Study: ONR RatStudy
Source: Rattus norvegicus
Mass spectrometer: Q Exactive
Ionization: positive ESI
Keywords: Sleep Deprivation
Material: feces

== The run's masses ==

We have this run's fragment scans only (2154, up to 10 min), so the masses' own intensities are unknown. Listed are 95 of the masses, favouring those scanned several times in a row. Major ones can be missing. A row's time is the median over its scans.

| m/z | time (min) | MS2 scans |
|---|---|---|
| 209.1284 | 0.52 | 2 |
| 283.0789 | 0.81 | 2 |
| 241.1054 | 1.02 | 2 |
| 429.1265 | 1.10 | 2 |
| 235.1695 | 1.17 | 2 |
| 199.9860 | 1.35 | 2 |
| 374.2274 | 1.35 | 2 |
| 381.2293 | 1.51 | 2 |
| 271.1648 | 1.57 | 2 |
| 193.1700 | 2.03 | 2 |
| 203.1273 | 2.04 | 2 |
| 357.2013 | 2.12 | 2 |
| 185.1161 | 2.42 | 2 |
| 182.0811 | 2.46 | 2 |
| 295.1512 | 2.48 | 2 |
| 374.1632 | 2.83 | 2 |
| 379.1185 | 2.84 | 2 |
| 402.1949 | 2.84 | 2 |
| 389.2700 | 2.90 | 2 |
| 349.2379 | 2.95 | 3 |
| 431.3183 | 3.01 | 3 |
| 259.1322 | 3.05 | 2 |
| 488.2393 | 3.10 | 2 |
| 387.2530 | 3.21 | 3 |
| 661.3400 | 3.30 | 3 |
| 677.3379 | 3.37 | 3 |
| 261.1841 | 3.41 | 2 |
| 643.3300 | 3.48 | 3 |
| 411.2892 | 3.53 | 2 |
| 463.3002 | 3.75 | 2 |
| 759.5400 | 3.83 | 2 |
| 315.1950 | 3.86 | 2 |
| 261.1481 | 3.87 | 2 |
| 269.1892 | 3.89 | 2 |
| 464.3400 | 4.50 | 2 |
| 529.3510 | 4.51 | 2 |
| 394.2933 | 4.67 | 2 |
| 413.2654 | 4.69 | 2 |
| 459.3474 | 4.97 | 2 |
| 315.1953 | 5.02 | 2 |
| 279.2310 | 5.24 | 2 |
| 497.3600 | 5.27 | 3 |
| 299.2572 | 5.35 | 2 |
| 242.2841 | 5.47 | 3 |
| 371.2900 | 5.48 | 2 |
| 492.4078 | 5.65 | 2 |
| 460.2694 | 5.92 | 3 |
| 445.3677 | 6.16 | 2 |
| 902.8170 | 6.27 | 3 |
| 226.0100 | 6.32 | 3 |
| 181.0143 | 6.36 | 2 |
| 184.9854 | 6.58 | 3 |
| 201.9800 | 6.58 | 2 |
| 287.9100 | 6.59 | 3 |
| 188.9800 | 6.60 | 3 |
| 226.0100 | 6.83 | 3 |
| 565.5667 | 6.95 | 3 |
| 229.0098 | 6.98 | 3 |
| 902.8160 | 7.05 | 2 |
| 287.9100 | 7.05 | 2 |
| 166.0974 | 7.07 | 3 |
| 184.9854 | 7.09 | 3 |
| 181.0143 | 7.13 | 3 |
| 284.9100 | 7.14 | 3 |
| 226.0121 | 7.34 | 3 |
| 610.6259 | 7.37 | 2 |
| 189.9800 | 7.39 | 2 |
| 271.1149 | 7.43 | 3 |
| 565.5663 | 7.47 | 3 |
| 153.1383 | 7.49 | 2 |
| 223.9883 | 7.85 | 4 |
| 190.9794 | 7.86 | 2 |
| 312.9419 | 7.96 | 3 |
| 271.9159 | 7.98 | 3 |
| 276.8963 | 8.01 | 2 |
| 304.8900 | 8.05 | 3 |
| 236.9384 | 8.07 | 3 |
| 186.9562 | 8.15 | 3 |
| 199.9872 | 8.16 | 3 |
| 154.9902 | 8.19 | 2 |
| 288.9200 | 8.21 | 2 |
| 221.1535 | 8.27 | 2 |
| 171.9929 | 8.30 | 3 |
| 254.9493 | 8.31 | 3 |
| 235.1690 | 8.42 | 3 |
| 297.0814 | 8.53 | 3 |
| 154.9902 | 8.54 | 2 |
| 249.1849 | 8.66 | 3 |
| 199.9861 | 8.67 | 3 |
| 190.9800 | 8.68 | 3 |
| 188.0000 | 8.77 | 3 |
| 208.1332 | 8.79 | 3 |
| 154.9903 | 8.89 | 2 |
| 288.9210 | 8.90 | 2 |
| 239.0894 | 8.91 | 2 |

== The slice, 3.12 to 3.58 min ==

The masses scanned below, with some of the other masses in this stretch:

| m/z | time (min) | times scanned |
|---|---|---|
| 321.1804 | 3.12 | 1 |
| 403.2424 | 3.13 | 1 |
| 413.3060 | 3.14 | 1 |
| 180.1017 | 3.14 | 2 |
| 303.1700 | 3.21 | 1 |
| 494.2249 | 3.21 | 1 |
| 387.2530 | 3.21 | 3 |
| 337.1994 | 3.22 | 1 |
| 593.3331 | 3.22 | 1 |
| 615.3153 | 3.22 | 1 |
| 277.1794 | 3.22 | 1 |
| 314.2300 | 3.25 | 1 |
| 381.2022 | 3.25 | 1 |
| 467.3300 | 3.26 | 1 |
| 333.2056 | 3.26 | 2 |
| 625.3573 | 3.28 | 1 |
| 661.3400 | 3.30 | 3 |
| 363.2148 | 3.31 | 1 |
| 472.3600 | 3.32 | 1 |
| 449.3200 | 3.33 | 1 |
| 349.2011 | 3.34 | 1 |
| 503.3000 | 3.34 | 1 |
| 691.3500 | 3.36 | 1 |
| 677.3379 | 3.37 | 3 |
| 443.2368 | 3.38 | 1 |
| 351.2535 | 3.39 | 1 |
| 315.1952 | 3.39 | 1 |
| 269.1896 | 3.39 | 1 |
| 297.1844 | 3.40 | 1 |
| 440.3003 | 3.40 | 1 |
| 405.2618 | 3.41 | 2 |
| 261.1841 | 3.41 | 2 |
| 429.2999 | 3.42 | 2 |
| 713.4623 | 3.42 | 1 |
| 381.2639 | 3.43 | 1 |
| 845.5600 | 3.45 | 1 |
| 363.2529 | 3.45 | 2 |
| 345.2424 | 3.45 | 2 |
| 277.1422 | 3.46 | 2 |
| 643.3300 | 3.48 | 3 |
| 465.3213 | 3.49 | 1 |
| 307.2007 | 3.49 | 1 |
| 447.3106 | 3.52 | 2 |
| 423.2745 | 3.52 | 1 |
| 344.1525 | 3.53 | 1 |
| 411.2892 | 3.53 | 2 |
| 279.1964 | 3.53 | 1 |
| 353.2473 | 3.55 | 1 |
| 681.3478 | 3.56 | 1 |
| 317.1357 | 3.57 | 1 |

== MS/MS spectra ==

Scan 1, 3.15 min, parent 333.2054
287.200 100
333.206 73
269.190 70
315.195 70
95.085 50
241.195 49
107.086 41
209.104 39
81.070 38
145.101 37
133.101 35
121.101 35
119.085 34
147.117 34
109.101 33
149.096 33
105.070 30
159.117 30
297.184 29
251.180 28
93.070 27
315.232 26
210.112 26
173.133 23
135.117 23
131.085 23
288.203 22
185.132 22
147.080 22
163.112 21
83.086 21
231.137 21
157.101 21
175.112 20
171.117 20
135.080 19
Ion formula C20H29O4+; adduct and structure open. (p = 1.00).
Peaks: 333.206 = precursor; 315.195 = C20H27O3+; 297.184 = C20H25O2+; 287.200 = C19H27O2+; 269.190 = C19H25O+; 251.180 = C19H23+; 241.195 = C18H25+; 231.137 = C15H19O2+; 185.132 = C14H17+; 175.112 = C12H15O+; 173.133 = C13H17+; 171.117 = C13H15+; 163.112 = C11H15O+; 159.117 = C12H15+; 157.101 = C12H13+; 149.096 = C10H13O+; 147.117 = C11H15+; 147.080 = C10H11O+; 145.101 = C11H13+; 135.117 = C10H15+; 135.080 = C9H11O+; 131.085 = C10H11+; 119.085 = C9H11+; 109.101 = C8H13+; 107.086 = C8H11+; 105.070 = C8H9+; 95.085 = C7H11+; 93.070 = C7H9+; 83.086 = C6H11+; 81.070 = C6H9+

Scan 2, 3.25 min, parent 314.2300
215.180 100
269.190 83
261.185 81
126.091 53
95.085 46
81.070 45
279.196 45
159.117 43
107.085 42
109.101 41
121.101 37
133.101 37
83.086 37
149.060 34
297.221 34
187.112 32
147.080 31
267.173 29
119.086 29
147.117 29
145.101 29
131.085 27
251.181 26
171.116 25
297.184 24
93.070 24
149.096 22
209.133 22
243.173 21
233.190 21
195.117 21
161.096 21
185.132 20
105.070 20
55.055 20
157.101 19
Ion formula C17H32NO4+; adduct and structure open. (p = 0.92).
Peaks: 279.196 = C17H27O3+; 261.185 = C17H25O2+; 243.173 = C17H23O+; 233.190 = C16H25O+; 215.180 = C16H23+; 185.132 = C14H17+; 171.116 = C13H15+; 161.096 = C11H13O+; 159.117 = C12H15+; 157.101 = C12H13+; 149.096 = C10H13O+; 149.060 = C9H9O2+; 147.117 = C11H15+; 147.080 = C10H11O+; 145.101 = C11H13+; 131.085 = C10H11+; 119.086 = C9H11+; 109.101 = C8H13+; 107.085 = C8H11+; 105.070 = C8H9+; 95.085 = C7H11+; 93.070 = C7H9+; 83.086 = C6H11+; 81.070 = C6H9+; 55.055 = C4H7+

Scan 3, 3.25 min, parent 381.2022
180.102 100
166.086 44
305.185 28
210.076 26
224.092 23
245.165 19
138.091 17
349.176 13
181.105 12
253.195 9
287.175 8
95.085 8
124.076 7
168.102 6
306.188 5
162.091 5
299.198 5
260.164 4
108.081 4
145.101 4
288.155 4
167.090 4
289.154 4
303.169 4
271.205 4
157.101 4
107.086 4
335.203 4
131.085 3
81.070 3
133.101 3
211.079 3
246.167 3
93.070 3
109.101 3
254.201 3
Precursor loses CH4O to 349.176. Fragments with one fitting formula: 95.085 C7H11+. Tentative formulas, best first: C19H29N2O6+ 0.29.

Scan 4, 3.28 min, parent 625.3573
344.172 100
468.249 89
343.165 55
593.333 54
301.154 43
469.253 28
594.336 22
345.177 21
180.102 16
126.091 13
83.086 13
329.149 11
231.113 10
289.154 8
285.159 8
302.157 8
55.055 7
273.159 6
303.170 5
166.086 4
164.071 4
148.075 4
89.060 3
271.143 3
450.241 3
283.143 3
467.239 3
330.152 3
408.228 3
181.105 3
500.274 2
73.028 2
Likely formula C34H48N4O7 ([M+H]+, ion C34H49N4O7+). (p = 0.97). Likely class: Tetrapyrroles and derivatives.
Peaks: 593.333 = C33H45N4O6+; 468.249 = C26H34N3O5+; 344.172 = C19H24N2O4+•; 343.165 = C19H23N2O4+; 329.149 = C18H21N2O4+; 303.170 = C17H23N2O3+; 301.154 = C17H21N2O3+; 289.154 = C16H21N2O3+; 285.159 = C17H21N2O2+; 273.159 = C16H21N2O2+; 231.113 = C13H15N2O2+; 180.102 = C10H14NO2+; 166.086 = C9H12NO2+; 164.071 = C9H10NO2+; 126.091 = C7H12NO+; 83.086 = C6H11+; 55.055 = C4H7+

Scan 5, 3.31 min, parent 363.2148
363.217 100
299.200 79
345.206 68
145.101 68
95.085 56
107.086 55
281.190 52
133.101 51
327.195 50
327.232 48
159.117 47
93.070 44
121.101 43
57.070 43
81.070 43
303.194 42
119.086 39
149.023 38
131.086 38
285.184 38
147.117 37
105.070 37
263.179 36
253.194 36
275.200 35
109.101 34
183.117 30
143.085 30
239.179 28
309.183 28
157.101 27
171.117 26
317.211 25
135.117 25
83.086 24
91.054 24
Likely formula C21H30O5 ([M+H]+, ion C21H31O5+). (p = 0.94).
Peaks: 363.217 = precursor; 345.206 = C21H29O4+; 327.195 = C21H27O3+; 317.211 = C20H29O3+; 309.183 = C21H25O2+; 303.194 = C19H27O3+; 299.200 = C20H27O2+; 285.184 = C19H25O2+; 281.190 = C20H25O+; 275.200 = C18H27O2+; 263.179 = C20H23+; 253.194 = C19H25+; 239.179 = C18H23+; 183.117 = C14H15+; 171.117 = C13H15+; 159.117 = C12H15+; 157.101 = C12H13+; 149.023 = C8H5O3+; 147.117 = C11H15+; 145.101 = C11H13+; 143.085 = C11H11+; 135.117 = C10H15+; 131.086 = C10H11+; 119.086 = C9H11+; 109.101 = C8H13+; 107.086 = C8H11+; 105.070 = C8H9+; 95.085 = C7H11+; 93.070 = C7H9+; 91.054 = C7H7+; 83.086 = C6H11+; 81.070 = C6H9+; 57.070 = C4H9+

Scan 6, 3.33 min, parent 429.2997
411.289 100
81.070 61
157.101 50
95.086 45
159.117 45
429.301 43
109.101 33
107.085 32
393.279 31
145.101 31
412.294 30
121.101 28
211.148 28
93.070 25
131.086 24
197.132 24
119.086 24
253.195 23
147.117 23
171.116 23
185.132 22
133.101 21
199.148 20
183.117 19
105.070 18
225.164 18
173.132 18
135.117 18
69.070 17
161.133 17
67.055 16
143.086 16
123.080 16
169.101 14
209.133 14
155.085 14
Ion formula C27H41O4+; adduct and structure open. (p = 1.00). Likely class: Steroids and steroid derivatives.
Peaks: 429.301 = precursor; 411.289 = C27H39O3+; 393.279 = C27H37O2+; 253.195 = C19H25+; 225.164 = C17H21+; 211.148 = C16H19+; 209.133 = C16H17+; 199.148 = C15H19+; 197.132 = C15H17+; 185.132 = C14H17+; 183.117 = C14H15+; 173.132 = C13H17+; 171.116 = C13H15+; 169.101 = C13H13+; 161.133 = C12H17+; 159.117 = C12H15+; 157.101 = C12H13+; 155.085 = C12H11+; 147.117 = C11H15+; 145.101 = C11H13+; 143.086 = C11H11+; 135.117 = C10H15+; 131.086 = C10H11+; 123.080 = C8H11O+; 119.086 = C9H11+; 109.101 = C8H13+; 107.085 = C8H11+; 105.070 = C8H9+; 95.086 = C7H11+; 93.070 = C7H9+; 81.070 = C6H9+; 69.070 = C5H9+; 67.055 = C5H7+

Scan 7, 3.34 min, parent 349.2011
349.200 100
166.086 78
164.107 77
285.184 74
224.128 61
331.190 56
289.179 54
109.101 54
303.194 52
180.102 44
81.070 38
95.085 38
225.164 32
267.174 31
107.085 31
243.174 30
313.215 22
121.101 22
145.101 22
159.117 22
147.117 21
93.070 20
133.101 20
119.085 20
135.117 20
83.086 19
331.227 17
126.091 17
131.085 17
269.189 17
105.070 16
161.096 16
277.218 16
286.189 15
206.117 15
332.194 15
Tentative composition C20H29O5+. (p = 0.79).
Peaks: 349.200 = precursor; 331.190 = C20H27O4+; 303.194 = C19H27O3+; 289.179 = C18H25O3+; 285.184 = C19H25O2+; 269.189 = C19H25O+; 267.174 = C19H23O+; 243.174 = C17H23O+; 225.164 = C17H21+; 161.096 = C11H13O+; 159.117 = C12H15+; 147.117 = C11H15+; 145.101 = C11H13+; 135.117 = C10H15+; 131.085 = C10H11+; 119.085 = C9H11+; 109.101 = C8H13+; 107.085 = C8H11+; 105.070 = C8H9+; 95.085 = C7H11+; 93.070 = C7H9+; 83.086 = C6H11+; 81.070 = C6H9+

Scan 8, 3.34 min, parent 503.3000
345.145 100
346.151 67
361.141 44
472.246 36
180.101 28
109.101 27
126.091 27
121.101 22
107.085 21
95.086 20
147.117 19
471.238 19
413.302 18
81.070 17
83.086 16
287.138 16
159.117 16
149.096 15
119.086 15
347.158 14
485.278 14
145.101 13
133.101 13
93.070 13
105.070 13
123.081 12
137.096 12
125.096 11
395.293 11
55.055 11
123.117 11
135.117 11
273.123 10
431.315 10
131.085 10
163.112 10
Tentative composition C29H43O7+.

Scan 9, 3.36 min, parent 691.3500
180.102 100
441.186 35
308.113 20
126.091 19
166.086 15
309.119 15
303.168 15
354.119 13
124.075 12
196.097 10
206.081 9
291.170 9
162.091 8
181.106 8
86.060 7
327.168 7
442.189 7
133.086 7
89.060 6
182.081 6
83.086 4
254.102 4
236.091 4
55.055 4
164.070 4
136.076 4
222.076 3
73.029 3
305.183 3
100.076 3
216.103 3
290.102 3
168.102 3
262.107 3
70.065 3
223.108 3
Tentative composition C41H47N4O6+. (p = 0.63).
Peaks: 441.186 = C32H25O2+; 354.119 = C19H18N2O5+•; 309.119 = C13H17N4O5+; 308.113 = C15H18NO6+; 291.170 = C16H23N2O3+; 206.081 = C11H12NO3+; 196.097 = C10H14NO3+; 182.081 = C9H12NO3+; 180.102 = C10H14NO2+; 166.086 = C9H12NO2+; 162.091 = C10H12NO+; 126.091 = C7H12NO+; 124.075 = C7H10NO+; 86.060 = C4H8NO+

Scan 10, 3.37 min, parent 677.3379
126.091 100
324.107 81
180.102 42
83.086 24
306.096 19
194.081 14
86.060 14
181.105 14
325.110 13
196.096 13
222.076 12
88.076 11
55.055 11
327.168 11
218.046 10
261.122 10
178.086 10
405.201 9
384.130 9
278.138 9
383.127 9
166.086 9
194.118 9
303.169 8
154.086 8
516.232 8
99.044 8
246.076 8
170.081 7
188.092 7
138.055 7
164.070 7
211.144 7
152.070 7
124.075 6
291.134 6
Fragments with one fitting formula: 138.055 C7H8NO2+, 88.076 C4H10NO+, 86.060 C4H8NO+, 83.086 C6H11+, 55.055 C4H7+.

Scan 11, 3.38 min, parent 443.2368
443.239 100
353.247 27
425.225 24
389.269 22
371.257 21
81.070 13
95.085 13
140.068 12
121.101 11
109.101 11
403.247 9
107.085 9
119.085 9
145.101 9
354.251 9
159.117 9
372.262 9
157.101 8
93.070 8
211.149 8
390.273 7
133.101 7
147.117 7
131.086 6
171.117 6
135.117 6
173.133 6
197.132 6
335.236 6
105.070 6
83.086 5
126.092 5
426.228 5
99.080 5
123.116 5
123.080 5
Likely formula C24H36O6 ([M+Na]+, ion C24H36NaO6+). (p = 0.95).
Peaks: 443.239 = precursor; 335.236 = C22H32NaO+; 211.149 = C16H19+; 197.132 = C15H17+; 173.133 = C13H17+; 171.117 = C13H15+; 159.117 = C12H15+; 157.101 = C12H13+; 147.117 = C11H15+; 145.101 = C11H13+; 135.117 = C10H15+; 131.086 = C10H11+; 123.116 = C9H15+; 123.080 = C8H11O+; 119.085 = C9H11+; 109.101 = C8H13+; 107.085 = C8H11+; 105.070 = C8H9+; 99.080 = C6H11O+; 95.085 = C7H11+; 93.070 = C7H9+; 83.086 = C6H11+; 81.070 = C6H9+

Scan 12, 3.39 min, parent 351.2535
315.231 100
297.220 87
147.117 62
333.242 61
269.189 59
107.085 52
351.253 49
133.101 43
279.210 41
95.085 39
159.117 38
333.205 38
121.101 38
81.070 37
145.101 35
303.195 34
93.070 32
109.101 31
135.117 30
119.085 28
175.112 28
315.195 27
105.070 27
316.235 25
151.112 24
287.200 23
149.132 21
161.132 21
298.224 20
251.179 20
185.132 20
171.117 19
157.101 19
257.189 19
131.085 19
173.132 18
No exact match. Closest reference: aphidicolin, CC1(CO)C(O)CCC2(C)C1CCC1CC3CC12CCC3(O)CO ([M+H-H2O]+ 321.2424), shifted by +30.0106 (+CH2O). Ion formula C21H35O4+. The scaffold is a hypothesis.
Peaks: 351.253 = precursor; 333.242 = C21H33O3+; 315.231 = C21H31O2+; 297.220 = C21H29O+; 269.189 = C19H25O+; 257.189 = C18H25O+; 185.132 = C14H17+; 175.112 = C12H15O+; 173.132 = C13H17+; 171.117 = C13H15+; 161.132 = C12H17+; 159.117 = C12H15+; 157.101 = C12H13+; 151.112 = C10H15O+; 149.132 = C11H17+; 147.117 = C11H15+; 145.101 = C11H13+; 135.117 = C10H15+; 131.085 = C10H11+; 119.085 = C9H11+; 109.101 = C8H13+; 107.085 = C8H11+; 105.070 = C8H9+; 95.085 = C7H11+; 93.070 = C7H9+; 81.070 = C6H9+

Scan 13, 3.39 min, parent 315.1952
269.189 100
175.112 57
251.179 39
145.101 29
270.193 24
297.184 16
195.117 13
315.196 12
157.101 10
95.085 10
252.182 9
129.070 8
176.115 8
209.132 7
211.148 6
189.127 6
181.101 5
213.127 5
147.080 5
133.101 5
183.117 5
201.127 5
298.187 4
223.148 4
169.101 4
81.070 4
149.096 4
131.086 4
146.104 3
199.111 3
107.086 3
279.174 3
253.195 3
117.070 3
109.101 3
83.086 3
Ion formula C20H27O3+; adduct and structure open. (p = 1.00).
Peaks: 315.196 = precursor; 297.184 = C20H25O2+; 269.189 = C19H25O+; 251.179 = C19H23+; 223.148 = C17H19+; 213.127 = C15H17O+; 211.148 = C16H19+; 209.132 = C16H17+; 201.127 = C14H17O+; 195.117 = C15H15+; 189.127 = C13H17O+; 183.117 = C14H15+; 181.101 = C14H13+; 175.112 = C12H15O+; 157.101 = C12H13+; 147.080 = C10H11O+; 145.101 = C11H13+; 129.070 = C10H9+; 95.085 = C7H11+

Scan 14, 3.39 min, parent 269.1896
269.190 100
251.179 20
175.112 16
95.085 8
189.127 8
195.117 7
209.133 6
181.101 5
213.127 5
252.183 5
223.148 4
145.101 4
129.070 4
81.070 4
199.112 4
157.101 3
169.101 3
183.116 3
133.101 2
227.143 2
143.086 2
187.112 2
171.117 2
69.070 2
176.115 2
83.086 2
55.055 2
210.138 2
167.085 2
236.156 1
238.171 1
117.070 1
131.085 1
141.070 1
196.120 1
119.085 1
Ion formula C19H25O+; adduct and structure open. (p = 1.00).
Peaks: 269.190 = precursor; 251.179 = C19H23+; 227.143 = C16H19O+; 223.148 = C17H19+; 213.127 = C15H17O+; 209.133 = C16H17+; 199.112 = C14H15O+; 195.117 = C15H15+; 189.127 = C13H17O+; 187.112 = C13H15O+; 183.116 = C14H15+; 181.101 = C14H13+; 175.112 = C12H15O+; 171.117 = C13H15+; 169.101 = C13H13+; 167.085 = C13H11+; 157.101 = C12H13+; 145.101 = C11H13+; 143.086 = C11H11+; 141.070 = C11H9+; 131.085 = C10H11+; 129.070 = C10H9+; 119.085 = C9H11+; 117.070 = C9H9+; 95.085 = C7H11+; 83.086 = C6H11+; 81.070 = C6H9+; 69.070 = C5H9+; 55.055 = C4H7+

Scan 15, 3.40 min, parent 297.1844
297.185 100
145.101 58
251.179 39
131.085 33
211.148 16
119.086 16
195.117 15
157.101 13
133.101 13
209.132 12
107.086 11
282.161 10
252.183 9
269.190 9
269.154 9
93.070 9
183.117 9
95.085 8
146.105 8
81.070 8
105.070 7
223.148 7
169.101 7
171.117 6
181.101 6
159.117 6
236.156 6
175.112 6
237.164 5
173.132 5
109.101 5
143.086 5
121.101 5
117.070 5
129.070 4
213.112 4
Ion formula C20H25O2+; adduct and structure open. (p = 1.00).
Peaks: 297.185 = precursor; 282.161 = C19H22O2+•; 269.190 = C19H25O+; 269.154 = C18H21O2+; 251.179 = C19H23+; 237.164 = C18H21+; 223.148 = C17H19+; 211.148 = C16H19+; 209.132 = C16H17+; 195.117 = C15H15+; 183.117 = C14H15+; 181.101 = C14H13+; 175.112 = C12H15O+; 173.132 = C13H17+; 171.117 = C13H15+; 169.101 = C13H13+; 159.117 = C12H15+; 157.101 = C12H13+; 145.101 = C11H13+; 143.086 = C11H11+; 131.085 = C10H11+; 129.070 = C10H9+; 119.086 = C9H11+; 117.070 = C9H9+; 109.101 = C8H13+; 107.086 = C8H11+; 105.070 = C8H9+; 95.085 = C7H11+; 93.070 = C7H9+; 81.070 = C6H9+

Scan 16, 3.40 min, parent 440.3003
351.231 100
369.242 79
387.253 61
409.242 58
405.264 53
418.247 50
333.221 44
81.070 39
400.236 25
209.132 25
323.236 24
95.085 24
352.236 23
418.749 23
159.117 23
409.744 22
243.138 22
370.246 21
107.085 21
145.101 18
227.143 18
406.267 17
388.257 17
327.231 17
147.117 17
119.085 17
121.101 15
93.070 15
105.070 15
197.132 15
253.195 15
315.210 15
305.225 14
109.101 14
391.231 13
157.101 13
Likely formula C24H38O6 ([M+NH4]+, ion C24H42NO6+). (p = 0.92). Likely class: Steroids and steroid derivatives.
Peaks: 405.264 = C24H37O5+; 387.253 = C24H35O4+; 369.242 = C24H33O3+; 351.231 = C24H31O2+; 327.231 = C22H31O2+; 323.236 = C23H31O+; 305.225 = C23H29+; 227.143 = C16H19O+; 209.132 = C16H17+; 197.132 = C15H17+; 159.117 = C12H15+; 157.101 = C12H13+; 147.117 = C11H15+; 145.101 = C11H13+; 119.085 = C9H11+; 109.101 = C8H13+; 107.085 = C8H11+; 105.070 = C8H9+; 95.085 = C7H11+; 93.070 = C7H9+; 81.070 = C6H9+

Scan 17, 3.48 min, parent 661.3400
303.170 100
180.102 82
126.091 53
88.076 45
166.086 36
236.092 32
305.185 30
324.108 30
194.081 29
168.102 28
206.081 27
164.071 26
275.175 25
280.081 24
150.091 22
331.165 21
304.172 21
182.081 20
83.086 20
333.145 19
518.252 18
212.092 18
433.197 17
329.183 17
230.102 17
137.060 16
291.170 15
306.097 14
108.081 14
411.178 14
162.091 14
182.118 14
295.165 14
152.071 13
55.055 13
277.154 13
Tentative composition C33H49N4O10+. A better scan would help confirm this. (p = 0.61).
Peaks: 433.197 = C22H29N2O7+; 411.178 = C19H27N2O8+; 333.145 = C17H21N2O5+; 331.165 = C18H23N2O4+; 324.108 = C15H18NO7+; 306.097 = C15H16NO6+; 305.185 = C17H25N2O3+; 303.170 = C17H23N2O3+; 295.165 = C15H23N2O4+; 291.170 = C16H23N2O3+; 280.081 = C13H14NO6+; 277.154 = C15H21N2O3+; 275.175 = C16H23N2O2+; 236.092 = C12H14NO4+; 230.102 = C10H16NO5+; 212.092 = C10H14NO4+; 206.081 = C11H12NO3+; 194.081 = C10H12NO3+; 182.118 = C10H16NO2+; 182.081 = C9H12NO3+; 180.102 = C10H14NO2+; 168.102 = C9H14NO2+; 166.086 = C9H12NO2+; 164.071 = C9H10NO2+; 162.091 = C10H12NO+; 152.071 = C8H10NO2+; 150.091 = C9H12NO+; 137.060 = C8H9O2+; 126.091 = C7H12NO+; 108.081 = C7H10N+; 88.076 = C4H10NO+; 83.086 = C6H11+; 55.055 = C4H7+

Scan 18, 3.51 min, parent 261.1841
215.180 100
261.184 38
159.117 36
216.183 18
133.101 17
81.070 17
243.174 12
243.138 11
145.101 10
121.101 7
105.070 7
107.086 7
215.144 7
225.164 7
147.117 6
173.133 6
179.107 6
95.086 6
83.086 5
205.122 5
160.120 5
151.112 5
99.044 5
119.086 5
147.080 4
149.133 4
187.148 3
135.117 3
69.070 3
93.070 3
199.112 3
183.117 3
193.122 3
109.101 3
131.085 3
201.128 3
Ion formula C17H25O2+; adduct and structure open. (p = 1.00).
Peaks: 261.184 = precursor; 243.174 = C17H23O+; 225.164 = C17H21+; 215.180 = C16H23+; 215.144 = C15H19O+; 205.122 = C13H17O2+; 179.107 = C11H15O2+; 173.133 = C13H17+; 159.117 = C12H15+; 151.112 = C10H15O+; 149.133 = C11H17+; 147.117 = C11H15+; 147.080 = C10H11O+; 145.101 = C11H13+; 119.086 = C9H11+; 107.086 = C8H11+; 105.070 = C8H9+; 99.044 = C5H7O2+; 95.086 = C7H11+; 83.086 = C6H11+; 81.070 = C6H9+

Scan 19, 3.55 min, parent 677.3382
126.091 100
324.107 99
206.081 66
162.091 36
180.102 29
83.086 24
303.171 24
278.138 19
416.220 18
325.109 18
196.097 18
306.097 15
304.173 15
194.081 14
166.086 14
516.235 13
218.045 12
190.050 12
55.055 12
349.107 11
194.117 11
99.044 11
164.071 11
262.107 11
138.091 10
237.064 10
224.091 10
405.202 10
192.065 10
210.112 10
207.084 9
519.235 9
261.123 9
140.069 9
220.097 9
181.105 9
Fragments with one fitting formula: 83.086 C6H11+, 55.055 C4H7+.

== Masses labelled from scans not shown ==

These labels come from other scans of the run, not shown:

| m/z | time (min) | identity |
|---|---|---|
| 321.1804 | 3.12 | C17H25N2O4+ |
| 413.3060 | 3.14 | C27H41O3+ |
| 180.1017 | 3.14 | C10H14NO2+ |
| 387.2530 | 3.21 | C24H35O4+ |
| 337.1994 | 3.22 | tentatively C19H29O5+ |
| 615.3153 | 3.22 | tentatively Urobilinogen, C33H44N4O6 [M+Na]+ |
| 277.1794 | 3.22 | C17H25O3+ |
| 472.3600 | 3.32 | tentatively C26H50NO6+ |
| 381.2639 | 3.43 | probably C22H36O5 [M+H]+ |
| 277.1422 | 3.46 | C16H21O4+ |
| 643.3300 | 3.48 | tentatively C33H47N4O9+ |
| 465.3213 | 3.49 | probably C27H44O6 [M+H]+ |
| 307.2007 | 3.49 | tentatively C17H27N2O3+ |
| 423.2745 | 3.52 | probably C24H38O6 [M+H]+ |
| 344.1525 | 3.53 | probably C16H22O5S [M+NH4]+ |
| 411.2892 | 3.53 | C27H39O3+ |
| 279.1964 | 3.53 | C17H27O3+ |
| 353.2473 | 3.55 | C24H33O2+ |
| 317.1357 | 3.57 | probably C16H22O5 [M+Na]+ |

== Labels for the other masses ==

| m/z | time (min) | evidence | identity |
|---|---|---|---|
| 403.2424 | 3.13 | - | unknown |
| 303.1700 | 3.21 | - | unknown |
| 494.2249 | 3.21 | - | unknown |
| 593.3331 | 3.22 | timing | probably [M+H]+ of the molecule that gives 615.3153 (tentatively Urobilinogen) |
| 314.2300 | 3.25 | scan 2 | C17H32NO4+ |
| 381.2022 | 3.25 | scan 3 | unknown |
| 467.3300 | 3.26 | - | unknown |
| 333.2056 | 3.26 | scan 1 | C20H29O4+ |
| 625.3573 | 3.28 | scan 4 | probably C34H48N4O7 [M+H]+ |
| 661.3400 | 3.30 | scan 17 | tentatively C33H49N4O10+ |
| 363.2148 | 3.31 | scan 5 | probably C21H30O5 [M+H]+ |
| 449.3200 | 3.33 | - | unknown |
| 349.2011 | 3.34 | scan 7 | tentatively C20H29O5+ |
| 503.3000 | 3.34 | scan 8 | tentatively C29H43O7+ |
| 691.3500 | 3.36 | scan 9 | tentatively C41H47N4O6+ |
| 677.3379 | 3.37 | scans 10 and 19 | unknown |
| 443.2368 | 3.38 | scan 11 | probably C24H36O6 [M+Na]+ |
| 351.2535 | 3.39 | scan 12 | C21H35O4+ |
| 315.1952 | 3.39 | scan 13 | C20H27O3+ |
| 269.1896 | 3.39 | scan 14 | C19H25O+ |
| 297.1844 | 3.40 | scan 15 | C20H25O2+ |
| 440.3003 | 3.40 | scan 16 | probably C24H38O6 [M+NH4]+ |
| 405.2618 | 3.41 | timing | probably [M+H-H2O]+ of the molecule that gives 440.3003 (C24H38O6) |
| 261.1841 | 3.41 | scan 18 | C17H25O2+ |
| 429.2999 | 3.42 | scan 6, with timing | probably [M+H-2H2O]+ of the molecule that gives 465.3213 (C27H44O6) |
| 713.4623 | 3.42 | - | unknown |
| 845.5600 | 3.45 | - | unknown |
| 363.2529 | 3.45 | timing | probably [M+H-H2O]+ of the molecule that gives 381.2639 (C22H36O5) |
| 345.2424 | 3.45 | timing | probably [M+H-2H2O]+ of the molecule that gives 381.2639 (C22H36O5) |
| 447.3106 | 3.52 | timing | probably [M+H-H2O]+ of the molecule that gives 465.3213 (C27H44O6) |
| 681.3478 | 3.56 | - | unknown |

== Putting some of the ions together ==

- At 3.22 min, 2 masses probably come from one molecule, tentatively Urobilinogen (C33H44N4O6): 615.3153 [M+Na]+ and 593.3331 [M+H]+.
- At 3.40 min, 2 masses probably come from one molecule, C24H38O6: 440.3003 [M+NH4]+ and 405.2618 [M+H-H2O]+.
- At 3.43 min, 3 masses probably come from one molecule, C22H36O5: 381.2639 [M+H]+, 363.2529 [M+H-H2O]+ and 345.2424 [M+H-2H2O]+.
- At 3.49 min, 3 masses probably come from one molecule, C27H44O6: 465.3213 [M+H]+, 447.3106 [M+H-H2O]+ and 429.2999 [M+H-2H2O]+.